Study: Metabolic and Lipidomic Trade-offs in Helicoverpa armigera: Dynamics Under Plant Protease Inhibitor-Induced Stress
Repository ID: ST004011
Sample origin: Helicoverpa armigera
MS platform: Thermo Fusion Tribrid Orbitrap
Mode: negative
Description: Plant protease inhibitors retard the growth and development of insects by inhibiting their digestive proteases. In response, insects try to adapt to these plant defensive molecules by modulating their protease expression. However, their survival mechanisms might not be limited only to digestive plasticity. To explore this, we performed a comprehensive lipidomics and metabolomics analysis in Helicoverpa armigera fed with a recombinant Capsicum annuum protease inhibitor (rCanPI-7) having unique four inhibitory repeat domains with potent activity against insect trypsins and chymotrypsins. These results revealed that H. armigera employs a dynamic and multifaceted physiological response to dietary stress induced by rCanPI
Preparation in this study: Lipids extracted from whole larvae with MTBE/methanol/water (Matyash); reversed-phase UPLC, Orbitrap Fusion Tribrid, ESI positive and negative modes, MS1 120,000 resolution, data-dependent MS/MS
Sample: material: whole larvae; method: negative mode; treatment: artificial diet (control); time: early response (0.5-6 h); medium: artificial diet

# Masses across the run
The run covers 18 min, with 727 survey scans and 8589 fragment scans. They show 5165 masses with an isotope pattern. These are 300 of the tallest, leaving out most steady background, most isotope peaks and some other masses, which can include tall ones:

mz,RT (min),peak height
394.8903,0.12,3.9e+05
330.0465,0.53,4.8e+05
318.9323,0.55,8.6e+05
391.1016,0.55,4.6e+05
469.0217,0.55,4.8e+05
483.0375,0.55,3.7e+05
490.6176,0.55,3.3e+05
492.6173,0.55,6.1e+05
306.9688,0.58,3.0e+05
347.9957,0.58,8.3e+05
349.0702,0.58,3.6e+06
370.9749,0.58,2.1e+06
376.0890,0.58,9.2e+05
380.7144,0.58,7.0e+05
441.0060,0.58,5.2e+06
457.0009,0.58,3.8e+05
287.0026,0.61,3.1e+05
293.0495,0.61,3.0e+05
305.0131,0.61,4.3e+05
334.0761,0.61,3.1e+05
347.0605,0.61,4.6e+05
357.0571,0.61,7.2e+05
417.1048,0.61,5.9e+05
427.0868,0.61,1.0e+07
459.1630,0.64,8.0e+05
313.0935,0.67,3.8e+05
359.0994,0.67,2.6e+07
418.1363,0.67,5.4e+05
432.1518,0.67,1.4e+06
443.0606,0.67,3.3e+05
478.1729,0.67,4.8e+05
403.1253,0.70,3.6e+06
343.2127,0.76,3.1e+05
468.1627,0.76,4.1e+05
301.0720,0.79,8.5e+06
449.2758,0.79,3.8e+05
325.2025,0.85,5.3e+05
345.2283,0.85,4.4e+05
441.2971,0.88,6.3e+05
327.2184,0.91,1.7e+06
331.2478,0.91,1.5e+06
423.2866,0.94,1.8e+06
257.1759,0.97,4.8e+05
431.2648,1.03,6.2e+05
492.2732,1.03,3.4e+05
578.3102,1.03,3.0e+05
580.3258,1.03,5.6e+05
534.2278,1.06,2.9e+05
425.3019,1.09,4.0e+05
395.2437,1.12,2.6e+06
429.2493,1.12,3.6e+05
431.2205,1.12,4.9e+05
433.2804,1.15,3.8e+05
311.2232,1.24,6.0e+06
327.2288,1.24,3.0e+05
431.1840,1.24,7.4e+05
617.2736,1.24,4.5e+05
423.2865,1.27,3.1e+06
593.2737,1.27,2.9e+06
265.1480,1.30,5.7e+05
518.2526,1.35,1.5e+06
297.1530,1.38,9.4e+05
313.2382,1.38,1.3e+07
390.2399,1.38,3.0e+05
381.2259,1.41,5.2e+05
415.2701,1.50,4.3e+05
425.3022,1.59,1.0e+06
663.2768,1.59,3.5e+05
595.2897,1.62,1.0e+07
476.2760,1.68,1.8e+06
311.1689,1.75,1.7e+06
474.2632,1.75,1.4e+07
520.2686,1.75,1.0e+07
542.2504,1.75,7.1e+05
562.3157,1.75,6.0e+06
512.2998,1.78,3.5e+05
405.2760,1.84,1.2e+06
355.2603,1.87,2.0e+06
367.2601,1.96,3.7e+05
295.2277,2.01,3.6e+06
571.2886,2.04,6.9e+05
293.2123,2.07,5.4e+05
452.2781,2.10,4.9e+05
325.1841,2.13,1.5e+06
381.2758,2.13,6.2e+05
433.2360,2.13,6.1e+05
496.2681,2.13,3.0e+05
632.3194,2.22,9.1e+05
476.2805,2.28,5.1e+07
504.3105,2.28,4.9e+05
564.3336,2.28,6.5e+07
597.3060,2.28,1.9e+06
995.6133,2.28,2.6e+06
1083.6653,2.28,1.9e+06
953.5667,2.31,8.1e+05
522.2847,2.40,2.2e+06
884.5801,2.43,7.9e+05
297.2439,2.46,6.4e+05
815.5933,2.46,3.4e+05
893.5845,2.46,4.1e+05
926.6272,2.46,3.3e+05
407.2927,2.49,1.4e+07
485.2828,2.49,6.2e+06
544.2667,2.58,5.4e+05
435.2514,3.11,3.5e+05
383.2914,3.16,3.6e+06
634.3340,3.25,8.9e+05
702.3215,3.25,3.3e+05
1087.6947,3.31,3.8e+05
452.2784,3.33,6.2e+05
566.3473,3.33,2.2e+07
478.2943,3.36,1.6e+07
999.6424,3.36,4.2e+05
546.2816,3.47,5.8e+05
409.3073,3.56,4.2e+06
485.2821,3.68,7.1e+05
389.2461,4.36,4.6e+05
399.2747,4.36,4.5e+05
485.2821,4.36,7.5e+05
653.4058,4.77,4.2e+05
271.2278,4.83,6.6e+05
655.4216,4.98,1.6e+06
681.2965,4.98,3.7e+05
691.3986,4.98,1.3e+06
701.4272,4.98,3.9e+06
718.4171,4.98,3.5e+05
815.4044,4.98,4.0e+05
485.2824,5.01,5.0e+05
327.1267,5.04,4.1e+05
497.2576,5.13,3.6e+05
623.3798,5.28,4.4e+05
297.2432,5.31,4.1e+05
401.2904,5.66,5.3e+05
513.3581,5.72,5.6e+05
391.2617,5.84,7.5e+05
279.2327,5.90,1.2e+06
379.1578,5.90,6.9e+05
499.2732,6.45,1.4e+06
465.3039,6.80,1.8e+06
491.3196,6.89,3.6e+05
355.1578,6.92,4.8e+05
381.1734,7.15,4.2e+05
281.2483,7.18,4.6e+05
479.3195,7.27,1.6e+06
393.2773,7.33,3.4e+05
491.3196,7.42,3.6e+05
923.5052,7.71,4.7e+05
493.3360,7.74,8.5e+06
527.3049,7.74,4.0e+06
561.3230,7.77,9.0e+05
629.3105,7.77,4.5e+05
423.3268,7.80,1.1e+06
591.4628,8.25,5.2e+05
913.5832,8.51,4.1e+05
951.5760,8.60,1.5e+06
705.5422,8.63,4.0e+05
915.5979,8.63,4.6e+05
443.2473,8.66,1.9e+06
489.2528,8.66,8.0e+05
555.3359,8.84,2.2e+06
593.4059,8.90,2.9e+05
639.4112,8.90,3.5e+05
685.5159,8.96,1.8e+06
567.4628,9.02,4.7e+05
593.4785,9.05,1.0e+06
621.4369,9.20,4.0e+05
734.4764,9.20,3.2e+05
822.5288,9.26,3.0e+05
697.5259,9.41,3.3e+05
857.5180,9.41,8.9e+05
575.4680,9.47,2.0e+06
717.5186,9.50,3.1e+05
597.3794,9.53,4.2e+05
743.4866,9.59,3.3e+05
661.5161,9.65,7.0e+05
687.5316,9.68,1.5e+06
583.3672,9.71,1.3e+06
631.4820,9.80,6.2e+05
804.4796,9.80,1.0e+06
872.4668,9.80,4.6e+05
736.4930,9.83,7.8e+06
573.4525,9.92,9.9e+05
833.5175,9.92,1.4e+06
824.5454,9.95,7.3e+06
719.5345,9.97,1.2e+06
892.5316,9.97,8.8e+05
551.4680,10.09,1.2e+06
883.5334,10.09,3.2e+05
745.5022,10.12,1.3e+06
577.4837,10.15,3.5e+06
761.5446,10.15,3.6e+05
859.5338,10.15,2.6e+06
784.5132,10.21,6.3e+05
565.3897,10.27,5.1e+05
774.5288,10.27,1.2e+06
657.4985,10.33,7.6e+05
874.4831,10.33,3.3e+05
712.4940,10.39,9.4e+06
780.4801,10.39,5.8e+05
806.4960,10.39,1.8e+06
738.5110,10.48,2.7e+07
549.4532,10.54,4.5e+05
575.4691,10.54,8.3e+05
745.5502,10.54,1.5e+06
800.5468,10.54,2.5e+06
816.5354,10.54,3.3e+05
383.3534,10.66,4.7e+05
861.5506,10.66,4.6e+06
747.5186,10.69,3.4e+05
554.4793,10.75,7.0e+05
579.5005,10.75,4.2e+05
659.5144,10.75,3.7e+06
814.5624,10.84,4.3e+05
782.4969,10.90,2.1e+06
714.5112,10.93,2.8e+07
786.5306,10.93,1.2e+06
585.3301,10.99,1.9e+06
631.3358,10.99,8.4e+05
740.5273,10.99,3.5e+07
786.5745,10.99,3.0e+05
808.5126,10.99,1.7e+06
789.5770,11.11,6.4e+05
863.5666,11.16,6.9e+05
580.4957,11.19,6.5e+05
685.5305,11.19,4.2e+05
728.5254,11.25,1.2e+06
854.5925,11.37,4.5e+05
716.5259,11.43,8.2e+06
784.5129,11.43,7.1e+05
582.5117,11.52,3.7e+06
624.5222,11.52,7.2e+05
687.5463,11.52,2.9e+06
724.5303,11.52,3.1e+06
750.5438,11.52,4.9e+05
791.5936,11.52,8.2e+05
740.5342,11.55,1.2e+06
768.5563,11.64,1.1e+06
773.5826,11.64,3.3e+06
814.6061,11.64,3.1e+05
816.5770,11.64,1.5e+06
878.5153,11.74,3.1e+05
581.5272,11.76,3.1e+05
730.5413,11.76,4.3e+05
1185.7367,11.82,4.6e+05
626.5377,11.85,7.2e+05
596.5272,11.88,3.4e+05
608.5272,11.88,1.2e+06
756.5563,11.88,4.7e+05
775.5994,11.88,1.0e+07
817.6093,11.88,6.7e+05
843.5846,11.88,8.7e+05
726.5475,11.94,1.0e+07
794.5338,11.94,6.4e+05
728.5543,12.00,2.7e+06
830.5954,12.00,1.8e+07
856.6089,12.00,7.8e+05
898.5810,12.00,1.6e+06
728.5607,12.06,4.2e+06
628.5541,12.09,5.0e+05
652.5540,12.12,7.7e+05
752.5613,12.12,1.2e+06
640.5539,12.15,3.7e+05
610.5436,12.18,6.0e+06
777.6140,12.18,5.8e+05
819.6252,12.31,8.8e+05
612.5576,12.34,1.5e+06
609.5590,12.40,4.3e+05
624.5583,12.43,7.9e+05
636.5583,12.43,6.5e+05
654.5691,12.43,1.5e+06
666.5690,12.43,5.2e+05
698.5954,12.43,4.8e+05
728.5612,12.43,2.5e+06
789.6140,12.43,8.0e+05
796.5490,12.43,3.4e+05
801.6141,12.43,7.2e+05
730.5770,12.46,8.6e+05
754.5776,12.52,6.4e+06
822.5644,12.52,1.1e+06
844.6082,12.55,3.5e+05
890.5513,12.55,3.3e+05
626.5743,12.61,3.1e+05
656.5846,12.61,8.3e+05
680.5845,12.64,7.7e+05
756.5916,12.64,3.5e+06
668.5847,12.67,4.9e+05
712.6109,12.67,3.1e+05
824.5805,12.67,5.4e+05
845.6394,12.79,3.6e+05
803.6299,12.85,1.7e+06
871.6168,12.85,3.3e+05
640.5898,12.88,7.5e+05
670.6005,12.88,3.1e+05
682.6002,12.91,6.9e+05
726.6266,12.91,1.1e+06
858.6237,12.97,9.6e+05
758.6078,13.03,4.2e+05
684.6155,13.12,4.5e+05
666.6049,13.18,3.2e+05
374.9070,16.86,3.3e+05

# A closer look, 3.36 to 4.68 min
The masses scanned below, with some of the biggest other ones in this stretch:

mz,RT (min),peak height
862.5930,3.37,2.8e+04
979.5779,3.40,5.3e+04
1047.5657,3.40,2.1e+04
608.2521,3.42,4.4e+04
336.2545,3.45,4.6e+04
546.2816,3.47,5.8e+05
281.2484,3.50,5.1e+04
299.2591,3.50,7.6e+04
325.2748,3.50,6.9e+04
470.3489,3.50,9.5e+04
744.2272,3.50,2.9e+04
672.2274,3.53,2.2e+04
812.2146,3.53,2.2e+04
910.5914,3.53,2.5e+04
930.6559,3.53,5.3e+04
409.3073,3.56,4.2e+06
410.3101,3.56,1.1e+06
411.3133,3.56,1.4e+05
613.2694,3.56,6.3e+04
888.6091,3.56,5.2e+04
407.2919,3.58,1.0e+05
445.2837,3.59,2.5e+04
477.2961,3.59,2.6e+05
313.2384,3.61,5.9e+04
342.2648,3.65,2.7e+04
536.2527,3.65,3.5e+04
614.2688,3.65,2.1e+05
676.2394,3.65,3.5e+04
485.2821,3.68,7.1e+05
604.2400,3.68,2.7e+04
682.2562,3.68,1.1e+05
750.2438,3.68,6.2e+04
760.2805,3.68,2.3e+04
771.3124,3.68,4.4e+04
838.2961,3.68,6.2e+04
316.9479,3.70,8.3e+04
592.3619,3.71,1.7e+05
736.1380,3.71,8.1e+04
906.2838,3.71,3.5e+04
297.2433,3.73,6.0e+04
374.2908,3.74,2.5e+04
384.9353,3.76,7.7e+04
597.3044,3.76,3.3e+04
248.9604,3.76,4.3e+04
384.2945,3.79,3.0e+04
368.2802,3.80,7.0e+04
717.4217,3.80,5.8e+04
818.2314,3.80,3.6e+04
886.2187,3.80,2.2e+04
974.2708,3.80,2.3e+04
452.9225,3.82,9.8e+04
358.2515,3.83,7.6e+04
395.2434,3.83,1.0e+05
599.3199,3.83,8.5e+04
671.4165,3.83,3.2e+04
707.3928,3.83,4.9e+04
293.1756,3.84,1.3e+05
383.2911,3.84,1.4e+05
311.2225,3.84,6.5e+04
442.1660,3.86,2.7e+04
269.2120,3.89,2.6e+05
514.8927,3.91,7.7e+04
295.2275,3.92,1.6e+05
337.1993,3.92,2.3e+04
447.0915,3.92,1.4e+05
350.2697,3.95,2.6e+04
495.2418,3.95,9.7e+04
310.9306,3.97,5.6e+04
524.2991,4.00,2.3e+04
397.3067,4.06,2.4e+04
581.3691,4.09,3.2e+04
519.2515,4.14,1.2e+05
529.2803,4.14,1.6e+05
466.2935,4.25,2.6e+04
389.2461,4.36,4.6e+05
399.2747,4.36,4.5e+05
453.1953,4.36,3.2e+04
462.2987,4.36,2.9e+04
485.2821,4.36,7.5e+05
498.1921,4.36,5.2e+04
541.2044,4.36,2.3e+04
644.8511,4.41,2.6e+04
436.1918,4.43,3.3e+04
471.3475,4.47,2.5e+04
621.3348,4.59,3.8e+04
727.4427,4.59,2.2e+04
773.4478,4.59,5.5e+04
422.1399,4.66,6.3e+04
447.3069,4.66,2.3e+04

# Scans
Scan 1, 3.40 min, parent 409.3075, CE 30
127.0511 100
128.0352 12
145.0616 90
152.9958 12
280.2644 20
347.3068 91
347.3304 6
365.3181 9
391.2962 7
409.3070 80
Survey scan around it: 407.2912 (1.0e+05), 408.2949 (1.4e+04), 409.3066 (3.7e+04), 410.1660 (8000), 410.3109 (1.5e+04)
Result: Precursor loses C5H7NO3 to 280.2644. Assigned product ions: 347.3068 C22H39N2O-, 127.0511 C5H7N2O2-. Tentatively the lipid FA 18:1 amide of glutamine (C23H42N2O4, [M-H]-). (p = 0.61)

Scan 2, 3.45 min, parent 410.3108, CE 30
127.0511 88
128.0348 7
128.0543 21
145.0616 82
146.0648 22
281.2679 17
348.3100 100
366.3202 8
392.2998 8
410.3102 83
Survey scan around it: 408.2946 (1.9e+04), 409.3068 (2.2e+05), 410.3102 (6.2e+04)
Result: Precursor loses C5H7NO3 to 281.2679. Composition C23H41N2O4-; not identified further. (p = 0.93) Class: Carboxylic acids and derivatives. The selected precursor is its M+1 isotope peak.

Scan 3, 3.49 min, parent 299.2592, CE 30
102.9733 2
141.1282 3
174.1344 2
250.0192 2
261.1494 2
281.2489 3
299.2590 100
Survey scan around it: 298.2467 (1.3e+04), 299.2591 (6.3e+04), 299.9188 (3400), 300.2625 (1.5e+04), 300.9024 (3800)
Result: Precursor loses H2O to 281.2489. Assigned ions: 281.2489 C18H33O2-, 141.1282 C9H17O-. Composition C18H35O3-; not identified further.

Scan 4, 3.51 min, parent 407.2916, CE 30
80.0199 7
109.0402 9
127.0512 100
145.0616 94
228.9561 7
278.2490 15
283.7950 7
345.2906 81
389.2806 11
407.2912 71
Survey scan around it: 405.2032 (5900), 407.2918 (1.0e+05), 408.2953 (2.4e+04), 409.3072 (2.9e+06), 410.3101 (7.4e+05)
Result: Precursor loses H2O to 389.2806, C5H7NO3 to 278.2490. Assigned product ions: 345.2906 C22H37N2O-, 145.0616 C5H9N2O3-, 127.0512 C5H7N2O2-. Likely formula C23H40N2O4 ([M-H]-, ion C23H39N2O4-). (p = 0.98)

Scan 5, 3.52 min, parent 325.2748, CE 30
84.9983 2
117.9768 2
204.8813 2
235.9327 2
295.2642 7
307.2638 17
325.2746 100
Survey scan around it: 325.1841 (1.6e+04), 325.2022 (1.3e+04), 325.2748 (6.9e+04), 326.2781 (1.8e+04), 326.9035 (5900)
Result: Assigned ions: 307.2638 C20H35O2-, 295.2642 C19H35O2-. Composition C20H37O3-; not identified further. (p = 0.98).
Possible structures for C20H38O3 [M-H]- (probability):
  18-(oxiran-2-yl)octadecanoic acid, O=C(O)CCCCCCCCCCCCCCCCCC1CO1 (0.20)
  other (0.80)

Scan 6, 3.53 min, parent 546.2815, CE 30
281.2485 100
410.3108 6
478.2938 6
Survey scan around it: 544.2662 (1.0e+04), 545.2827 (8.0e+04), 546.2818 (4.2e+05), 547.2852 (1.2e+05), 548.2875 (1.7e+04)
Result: Probably LPE 18:1, C23H46NO7P, as [M-H+HCOONa]-. Another ion of the same compound would help confirm this. (p = 0.88)

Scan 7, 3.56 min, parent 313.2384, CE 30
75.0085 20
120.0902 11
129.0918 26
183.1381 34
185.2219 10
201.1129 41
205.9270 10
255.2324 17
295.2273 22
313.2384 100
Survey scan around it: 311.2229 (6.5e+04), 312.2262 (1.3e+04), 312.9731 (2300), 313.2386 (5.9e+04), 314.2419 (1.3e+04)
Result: Precursor loses H2O to 295.2273. Assigned product ions: 295.2273 C18H31O3-, 201.1129 C10H17O4-, 183.1381 C11H19O2-, 129.0918 C7H13O2-. Probably FA 18:1;O2, C18H34O4, as [M-H]-. (p = 0.77)

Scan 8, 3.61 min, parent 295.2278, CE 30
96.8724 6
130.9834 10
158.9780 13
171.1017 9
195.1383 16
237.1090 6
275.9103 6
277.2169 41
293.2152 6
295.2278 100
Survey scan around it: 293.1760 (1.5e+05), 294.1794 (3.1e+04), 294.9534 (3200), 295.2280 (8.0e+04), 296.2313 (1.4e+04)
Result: Precursor loses H2O to 277.2169. Composition C18H31O3-; not identified further.

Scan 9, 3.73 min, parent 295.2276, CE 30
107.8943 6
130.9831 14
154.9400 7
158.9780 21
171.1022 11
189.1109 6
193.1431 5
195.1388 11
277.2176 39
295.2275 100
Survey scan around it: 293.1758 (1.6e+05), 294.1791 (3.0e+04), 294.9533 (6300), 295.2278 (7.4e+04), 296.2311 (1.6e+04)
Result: Fragment formulas: 277.2176 C18H29O2-, 195.1388 C12H19O2-, 171.1022 C9H15O3-. Composition C18H31O3-; not identified further. (p = 0.98)

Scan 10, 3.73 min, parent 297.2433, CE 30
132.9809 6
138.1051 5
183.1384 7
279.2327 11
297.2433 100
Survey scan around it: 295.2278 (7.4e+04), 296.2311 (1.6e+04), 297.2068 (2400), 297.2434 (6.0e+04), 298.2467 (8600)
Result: Composition C18H33O3-; not identified further. (p = 0.99) Class: Fatty Acyls.

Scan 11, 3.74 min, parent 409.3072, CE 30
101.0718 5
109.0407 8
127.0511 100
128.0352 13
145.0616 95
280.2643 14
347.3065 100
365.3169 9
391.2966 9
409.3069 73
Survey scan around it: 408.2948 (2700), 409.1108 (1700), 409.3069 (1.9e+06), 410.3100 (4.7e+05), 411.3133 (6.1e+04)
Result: Fragments: 347.3065 C22H39N2O-, 145.0616 C5H9N2O3-, 127.0511 C5H7N2O2-. Composition C23H41N2O4-; not identified further. (p = 1.00) Class: Carboxylic acids and derivatives.

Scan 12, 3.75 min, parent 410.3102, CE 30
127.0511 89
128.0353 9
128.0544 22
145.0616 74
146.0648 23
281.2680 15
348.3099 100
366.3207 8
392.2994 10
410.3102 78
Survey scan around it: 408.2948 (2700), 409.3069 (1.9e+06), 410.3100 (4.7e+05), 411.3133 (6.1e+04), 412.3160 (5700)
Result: Precursor loses C5H7NO3 to 281.2680. Composition C23H41N2O4-; not identified further. (p = 0.95) Class: Carboxylic acids and derivatives. The selected precursor is its M+1 isotope peak.

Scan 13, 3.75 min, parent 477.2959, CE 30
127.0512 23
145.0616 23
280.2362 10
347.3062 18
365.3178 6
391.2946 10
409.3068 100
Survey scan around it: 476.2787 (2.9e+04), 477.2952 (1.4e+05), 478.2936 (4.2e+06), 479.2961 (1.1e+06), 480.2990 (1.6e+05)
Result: This mass peaks at the same time as that of scan 1, and the two masses fit one molecule, C23H42N2O4, as [M-H]- there and [M-H+HCOONa]- here. Precursor loses C3H2O3 to 391.2946. Tentatively the lipid FA 18:1 amide of glutamine (C23H42N2O4, [M-H+HCOONa]-). Another ion of the same compound would help confirm this. (p = 0.55)

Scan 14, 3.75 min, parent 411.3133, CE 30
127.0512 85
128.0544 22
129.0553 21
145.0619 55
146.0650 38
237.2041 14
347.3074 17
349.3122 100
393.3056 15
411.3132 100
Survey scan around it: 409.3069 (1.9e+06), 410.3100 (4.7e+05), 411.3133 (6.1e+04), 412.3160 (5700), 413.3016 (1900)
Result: No confident formula. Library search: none.

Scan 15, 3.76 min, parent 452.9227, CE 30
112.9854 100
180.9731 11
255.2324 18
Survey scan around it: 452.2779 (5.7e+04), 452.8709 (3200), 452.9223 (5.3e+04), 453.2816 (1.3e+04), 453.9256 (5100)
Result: Likely inorganic or metal-containing ion. (p = 0.80)

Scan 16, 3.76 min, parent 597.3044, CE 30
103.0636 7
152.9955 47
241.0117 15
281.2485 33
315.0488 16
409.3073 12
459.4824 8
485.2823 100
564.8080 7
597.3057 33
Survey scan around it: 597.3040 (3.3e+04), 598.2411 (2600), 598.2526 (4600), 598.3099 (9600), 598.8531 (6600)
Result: Assigned ions: 315.0488 C9H16O10P-, 281.2485 C18H33O2-, 152.9955 C3H6O5P-. Lipid: LPI 18:1 (C27H51O12P, [M-H]-). Double-bond position and branching are not determined.

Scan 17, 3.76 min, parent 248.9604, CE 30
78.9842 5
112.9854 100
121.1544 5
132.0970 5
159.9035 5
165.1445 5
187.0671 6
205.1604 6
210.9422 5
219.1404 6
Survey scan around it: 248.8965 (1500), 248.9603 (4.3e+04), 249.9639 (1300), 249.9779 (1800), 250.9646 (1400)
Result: Likely inorganic or metal-containing ion. A better scan would help confirm this. (p = 0.78)

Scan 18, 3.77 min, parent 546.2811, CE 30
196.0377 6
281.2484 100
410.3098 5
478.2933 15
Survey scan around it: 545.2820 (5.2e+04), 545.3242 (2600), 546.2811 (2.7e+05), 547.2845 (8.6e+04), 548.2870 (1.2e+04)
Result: Probably LPE 18:1, C23H46NO7P, as [M-H+HCOONa]-. Another ion of the same compound would help confirm this. (p = 0.81)

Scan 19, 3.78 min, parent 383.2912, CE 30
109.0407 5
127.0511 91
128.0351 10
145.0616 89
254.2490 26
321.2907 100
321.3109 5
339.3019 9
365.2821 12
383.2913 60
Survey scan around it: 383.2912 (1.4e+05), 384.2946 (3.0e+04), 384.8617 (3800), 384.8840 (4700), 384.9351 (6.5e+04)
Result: Precursor loses C5H7NO3 to 254.2490. Assigned ions: 321.2907 C20H37N2O-, 254.2490 C16H32NO-, 145.0616 C5H9N2O3-, 127.0511 C5H7N2O2-. Likely Gln-C16:0, CCCCCCCCCCCCCCCC(=O)NC(CCC(N)=O)C(=O)O or a close isomer (C21H40N2O4, [M-H]-). (p = 0.86) Class: Carboxylic acids and derivatives.

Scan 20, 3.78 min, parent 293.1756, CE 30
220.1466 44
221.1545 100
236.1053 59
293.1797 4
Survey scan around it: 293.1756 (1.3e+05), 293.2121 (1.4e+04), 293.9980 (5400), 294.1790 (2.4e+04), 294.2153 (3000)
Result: Formula only (level 4): ion C17H25O4-; adduct uncertain.

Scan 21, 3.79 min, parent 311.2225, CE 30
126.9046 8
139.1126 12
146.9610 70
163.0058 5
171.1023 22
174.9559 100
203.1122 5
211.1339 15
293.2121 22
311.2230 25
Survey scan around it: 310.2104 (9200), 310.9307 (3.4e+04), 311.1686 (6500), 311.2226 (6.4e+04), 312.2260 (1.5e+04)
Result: Precursor loses H2O to 293.2121. Fragments: 293.2121 C18H29O3-, 211.1339 C12H19O3-, 171.1023 C9H15O3-. Tentative composition C18H31O4-. Some main peaks are unassigned, so the spectrum may be mixed.

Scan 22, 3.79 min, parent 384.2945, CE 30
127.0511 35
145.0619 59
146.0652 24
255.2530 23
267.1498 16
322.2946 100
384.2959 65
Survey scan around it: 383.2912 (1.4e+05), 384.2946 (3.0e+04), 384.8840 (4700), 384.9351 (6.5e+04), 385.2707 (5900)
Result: Composition C21H39N2O4-; not identified further. The selected precursor is its M+1 isotope peak.

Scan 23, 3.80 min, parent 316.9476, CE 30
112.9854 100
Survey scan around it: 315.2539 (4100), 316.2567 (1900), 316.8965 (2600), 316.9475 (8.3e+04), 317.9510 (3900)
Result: Likely inorganic or metal-containing ion. (p = 0.80)

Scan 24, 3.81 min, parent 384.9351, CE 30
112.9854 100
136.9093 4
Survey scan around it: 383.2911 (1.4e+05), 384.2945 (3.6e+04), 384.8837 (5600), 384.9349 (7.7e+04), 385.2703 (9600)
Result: Probably not a sample metabolite as such: salt cluster ion, C6O6F9Na2-. (p = 0.94)

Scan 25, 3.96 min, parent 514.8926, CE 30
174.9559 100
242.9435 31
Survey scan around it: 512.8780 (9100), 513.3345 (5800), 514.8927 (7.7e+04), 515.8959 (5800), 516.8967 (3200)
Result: Likely inorganic or metal-containing ion. A better scan would help confirm this. (p = 0.78)

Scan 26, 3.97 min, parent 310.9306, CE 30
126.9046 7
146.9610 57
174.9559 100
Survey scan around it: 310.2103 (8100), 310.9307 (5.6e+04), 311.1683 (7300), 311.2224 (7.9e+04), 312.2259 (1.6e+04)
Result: Likely inorganic or metal-containing ion. (p = 0.80) The spectrum may be mixed.

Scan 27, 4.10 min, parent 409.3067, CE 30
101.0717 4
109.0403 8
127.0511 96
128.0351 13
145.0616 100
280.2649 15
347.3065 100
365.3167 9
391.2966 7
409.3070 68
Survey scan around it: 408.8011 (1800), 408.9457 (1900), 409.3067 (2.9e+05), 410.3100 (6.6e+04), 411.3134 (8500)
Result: Assigned product ions: 365.3167 C22H41N2O2-, 347.3065 C22H39N2O-, 280.2649 C18H34NO-, 145.0616 C5H9N2O3-, 128.0351 C5H6NO3-, 127.0511 C5H7N2O2-. Composition C23H41N2O4-; not identified further. (p = 1.00) Class: Carboxylic acids and derivatives.

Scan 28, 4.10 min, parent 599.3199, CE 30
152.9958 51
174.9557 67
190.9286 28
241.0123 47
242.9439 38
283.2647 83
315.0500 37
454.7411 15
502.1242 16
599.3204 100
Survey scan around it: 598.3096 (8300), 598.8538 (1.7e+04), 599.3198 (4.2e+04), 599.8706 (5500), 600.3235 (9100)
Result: Peaks explained: 283.2647 C18H35O2-, 152.9958 C3H6O5P-. Fragments are those of a lysophosphatidylinositol. Mass fits LPI 18:0, C27H53O12P, as [M-H]-.

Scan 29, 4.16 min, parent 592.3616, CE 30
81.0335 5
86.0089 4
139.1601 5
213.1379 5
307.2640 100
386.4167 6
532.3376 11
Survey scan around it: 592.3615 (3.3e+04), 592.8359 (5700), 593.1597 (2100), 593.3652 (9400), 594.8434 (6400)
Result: [M+HCOO]- of LPC 20:2, C28H54NO7P (rule-based lipid annotation).

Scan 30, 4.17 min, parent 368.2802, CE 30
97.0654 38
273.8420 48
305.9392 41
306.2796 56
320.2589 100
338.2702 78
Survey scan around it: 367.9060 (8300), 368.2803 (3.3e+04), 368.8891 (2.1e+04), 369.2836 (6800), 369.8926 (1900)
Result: Precursor loses CH2O to 338.2702. Peaks explained: 338.2702 C20H36NO3-, 320.2589 C20H34NO2-, 306.2796 C20H36NO-, 97.0654 C6H9O-. Tentatively the lipid FA 18:1 amide of serine (C21H39NO4, [M-H]-). (p = 0.51)

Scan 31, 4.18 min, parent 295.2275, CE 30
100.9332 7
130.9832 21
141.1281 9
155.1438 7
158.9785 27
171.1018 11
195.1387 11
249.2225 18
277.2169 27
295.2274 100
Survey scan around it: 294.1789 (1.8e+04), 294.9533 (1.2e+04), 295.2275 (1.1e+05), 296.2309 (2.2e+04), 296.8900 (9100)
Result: Assigned product ions: 277.2169 C18H29O2-, 249.2225 C17H29O-, 195.1387 C12H19O2-, 171.1018 C9H15O3-, 155.1438 C10H19O-, 141.1281 C9H17O-. Composition C18H31O3-; not identified further. (p = 0.96) Class: Fatty Acyls.

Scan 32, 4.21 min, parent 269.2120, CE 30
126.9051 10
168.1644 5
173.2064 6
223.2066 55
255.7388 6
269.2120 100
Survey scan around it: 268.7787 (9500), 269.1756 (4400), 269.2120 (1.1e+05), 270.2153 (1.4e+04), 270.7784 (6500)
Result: Composition C16H29O3-; not identified further. (p = 0.96)

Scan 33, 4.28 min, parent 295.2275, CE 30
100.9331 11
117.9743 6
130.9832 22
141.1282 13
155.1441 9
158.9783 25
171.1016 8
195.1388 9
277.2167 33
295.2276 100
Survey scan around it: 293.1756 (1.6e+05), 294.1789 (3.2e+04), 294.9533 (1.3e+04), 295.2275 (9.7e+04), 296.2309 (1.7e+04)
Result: Assigned ions: 277.2167 C18H29O2-, 195.1388 C12H19O2-, 155.1441 C10H19O-, 141.1282 C9H17O-. Composition C18H31O3-; not identified further. (p = 0.96)

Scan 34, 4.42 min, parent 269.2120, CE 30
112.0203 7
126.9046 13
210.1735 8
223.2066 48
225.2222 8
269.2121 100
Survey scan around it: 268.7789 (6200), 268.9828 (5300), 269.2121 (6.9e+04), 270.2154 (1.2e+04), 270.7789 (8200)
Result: Assigned product ions: 225.2222 C15H29O-, 223.2066 C15H27O-. Composition C16H29O3-; not identified further. (p = 0.97)

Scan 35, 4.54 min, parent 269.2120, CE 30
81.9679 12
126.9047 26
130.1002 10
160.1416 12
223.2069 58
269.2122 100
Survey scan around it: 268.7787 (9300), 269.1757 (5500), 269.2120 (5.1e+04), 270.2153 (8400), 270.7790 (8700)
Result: Composition C16H29O3-; not identified further. (p = 0.97)

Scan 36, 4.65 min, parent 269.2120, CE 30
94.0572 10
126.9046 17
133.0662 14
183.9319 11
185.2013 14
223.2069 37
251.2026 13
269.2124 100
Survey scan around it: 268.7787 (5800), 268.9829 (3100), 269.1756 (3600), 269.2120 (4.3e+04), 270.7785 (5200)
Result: Composition C16H29O3-; not identified further. (p = 0.94)

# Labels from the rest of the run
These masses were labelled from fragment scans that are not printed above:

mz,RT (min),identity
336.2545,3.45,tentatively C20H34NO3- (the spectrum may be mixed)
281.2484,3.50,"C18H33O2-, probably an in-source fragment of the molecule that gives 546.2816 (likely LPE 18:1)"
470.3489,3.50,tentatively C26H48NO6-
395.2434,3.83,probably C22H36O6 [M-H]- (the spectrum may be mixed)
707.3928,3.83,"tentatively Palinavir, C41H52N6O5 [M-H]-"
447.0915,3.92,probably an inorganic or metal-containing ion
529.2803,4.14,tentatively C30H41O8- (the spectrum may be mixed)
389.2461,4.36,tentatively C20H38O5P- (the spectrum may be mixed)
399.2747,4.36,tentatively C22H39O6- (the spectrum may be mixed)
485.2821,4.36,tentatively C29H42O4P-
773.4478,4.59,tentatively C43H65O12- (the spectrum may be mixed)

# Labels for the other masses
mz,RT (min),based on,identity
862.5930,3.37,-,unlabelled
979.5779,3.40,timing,probably [2M+Na-2H]- of the molecule that gives 546.2816 (likely LPE 18:1)
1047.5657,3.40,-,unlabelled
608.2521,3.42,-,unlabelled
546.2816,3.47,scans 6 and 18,"likely LPE 18:1, C23H46NO7P [M-H+HCOONa]-"
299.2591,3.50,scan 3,probably C18H35O3-
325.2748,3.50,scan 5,C20H37O3-
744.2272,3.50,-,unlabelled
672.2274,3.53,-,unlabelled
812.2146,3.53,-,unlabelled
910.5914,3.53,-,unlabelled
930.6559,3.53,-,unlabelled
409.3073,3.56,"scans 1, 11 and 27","tentatively FA 18:1 amide of glutamine, C23H42N2O4 [M-H]-"
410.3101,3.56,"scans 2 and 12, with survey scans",probably an isotope peak of 409.3073
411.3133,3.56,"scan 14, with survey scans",probably an isotope peak of 409.3073
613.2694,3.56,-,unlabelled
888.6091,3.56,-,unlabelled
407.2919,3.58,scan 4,probably C23H40N2O4 [M-H]-
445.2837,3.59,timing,probably [M+Cl]- of the molecule that gives 409.3073 (tentatively FA 18:1 amide of glutamine)
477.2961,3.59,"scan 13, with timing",probably [M-H+HCOONa]- of the molecule that gives 409.3073 (tentatively FA 18:1 amide of glutamine)
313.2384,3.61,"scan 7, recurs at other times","likely FA 18:1;O2, C18H34O4 [M-H]- (perhaps background, or a peak's tail)"
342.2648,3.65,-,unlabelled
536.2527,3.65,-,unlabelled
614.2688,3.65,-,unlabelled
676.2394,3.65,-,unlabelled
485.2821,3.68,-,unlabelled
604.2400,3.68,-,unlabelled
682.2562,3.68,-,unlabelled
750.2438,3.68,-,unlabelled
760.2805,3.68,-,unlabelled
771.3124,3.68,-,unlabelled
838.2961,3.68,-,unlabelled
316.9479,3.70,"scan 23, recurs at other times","probably an inorganic or metal-containing ion (perhaps background, or a peak's tail)"
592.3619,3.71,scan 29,"LPC 20:2, C28H54NO7P [M+HCOO]-"
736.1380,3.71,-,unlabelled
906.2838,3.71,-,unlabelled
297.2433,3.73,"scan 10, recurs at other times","C18H33O3- (perhaps background, or a peak's tail)"
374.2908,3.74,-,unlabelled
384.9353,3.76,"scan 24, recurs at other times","probably a salt cluster ion (perhaps background, or a peak's tail)"
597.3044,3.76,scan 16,"LPI 18:1, C27H51O12P [M-H]-"
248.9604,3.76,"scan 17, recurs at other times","probably an inorganic or metal-containing ion (perhaps background, or a peak's tail)"
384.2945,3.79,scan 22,perhaps an isotope peak of C21H39N2O4-
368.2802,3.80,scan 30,"tentatively FA 18:1 amide of serine, C21H39NO4 [M-H]-"
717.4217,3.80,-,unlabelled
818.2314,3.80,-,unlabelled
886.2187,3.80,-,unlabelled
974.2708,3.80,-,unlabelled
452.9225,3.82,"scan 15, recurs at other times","probably an inorganic or metal-containing ion (perhaps background, or a peak's tail)"
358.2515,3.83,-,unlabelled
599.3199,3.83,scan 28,"LPI 18:0, C27H53O12P [M-H]-"
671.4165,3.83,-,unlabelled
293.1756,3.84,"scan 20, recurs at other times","C17H25O4- (perhaps background, or a peak's tail)"
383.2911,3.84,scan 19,"likely Gln-C16:0 or an isomer, C21H40N2O4 [M-H]-"
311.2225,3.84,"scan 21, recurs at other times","tentatively C18H31O4- (the spectrum may be mixed) (perhaps background, or a peak's tail)"
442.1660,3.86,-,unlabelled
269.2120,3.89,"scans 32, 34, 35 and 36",C16H29O3-
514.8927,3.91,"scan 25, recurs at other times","probably an inorganic or metal-containing ion (perhaps background, or a peak's tail)"
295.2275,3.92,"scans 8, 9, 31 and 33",probably C18H31O3-
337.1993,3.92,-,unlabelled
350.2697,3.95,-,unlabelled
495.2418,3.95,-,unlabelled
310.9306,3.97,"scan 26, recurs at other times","probably an inorganic or metal-containing ion (perhaps background, or a peak's tail)"
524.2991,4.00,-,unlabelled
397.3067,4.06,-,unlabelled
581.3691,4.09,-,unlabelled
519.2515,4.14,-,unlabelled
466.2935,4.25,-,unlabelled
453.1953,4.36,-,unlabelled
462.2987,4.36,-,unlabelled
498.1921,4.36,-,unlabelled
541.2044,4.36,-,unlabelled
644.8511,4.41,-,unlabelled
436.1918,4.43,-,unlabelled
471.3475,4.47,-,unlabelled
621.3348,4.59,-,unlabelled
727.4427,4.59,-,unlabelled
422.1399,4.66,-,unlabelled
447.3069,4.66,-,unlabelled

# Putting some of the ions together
- At 3.47 min, 3 masses probably come from one molecule, likely LPE 18:1 (C23H46NO7P): 546.2816 [M-H+HCOONa]-, 979.5779 [2M+Na-2H]- and 281.2484 fragment.
- At 3.56 min, 3 masses probably come from one molecule, tentatively FA 18:1 amide of glutamine (C23H42N2O4): 409.3073 [M-H]-, 445.2837 [M+Cl]- and 477.2961 [M-H+HCOONa]-.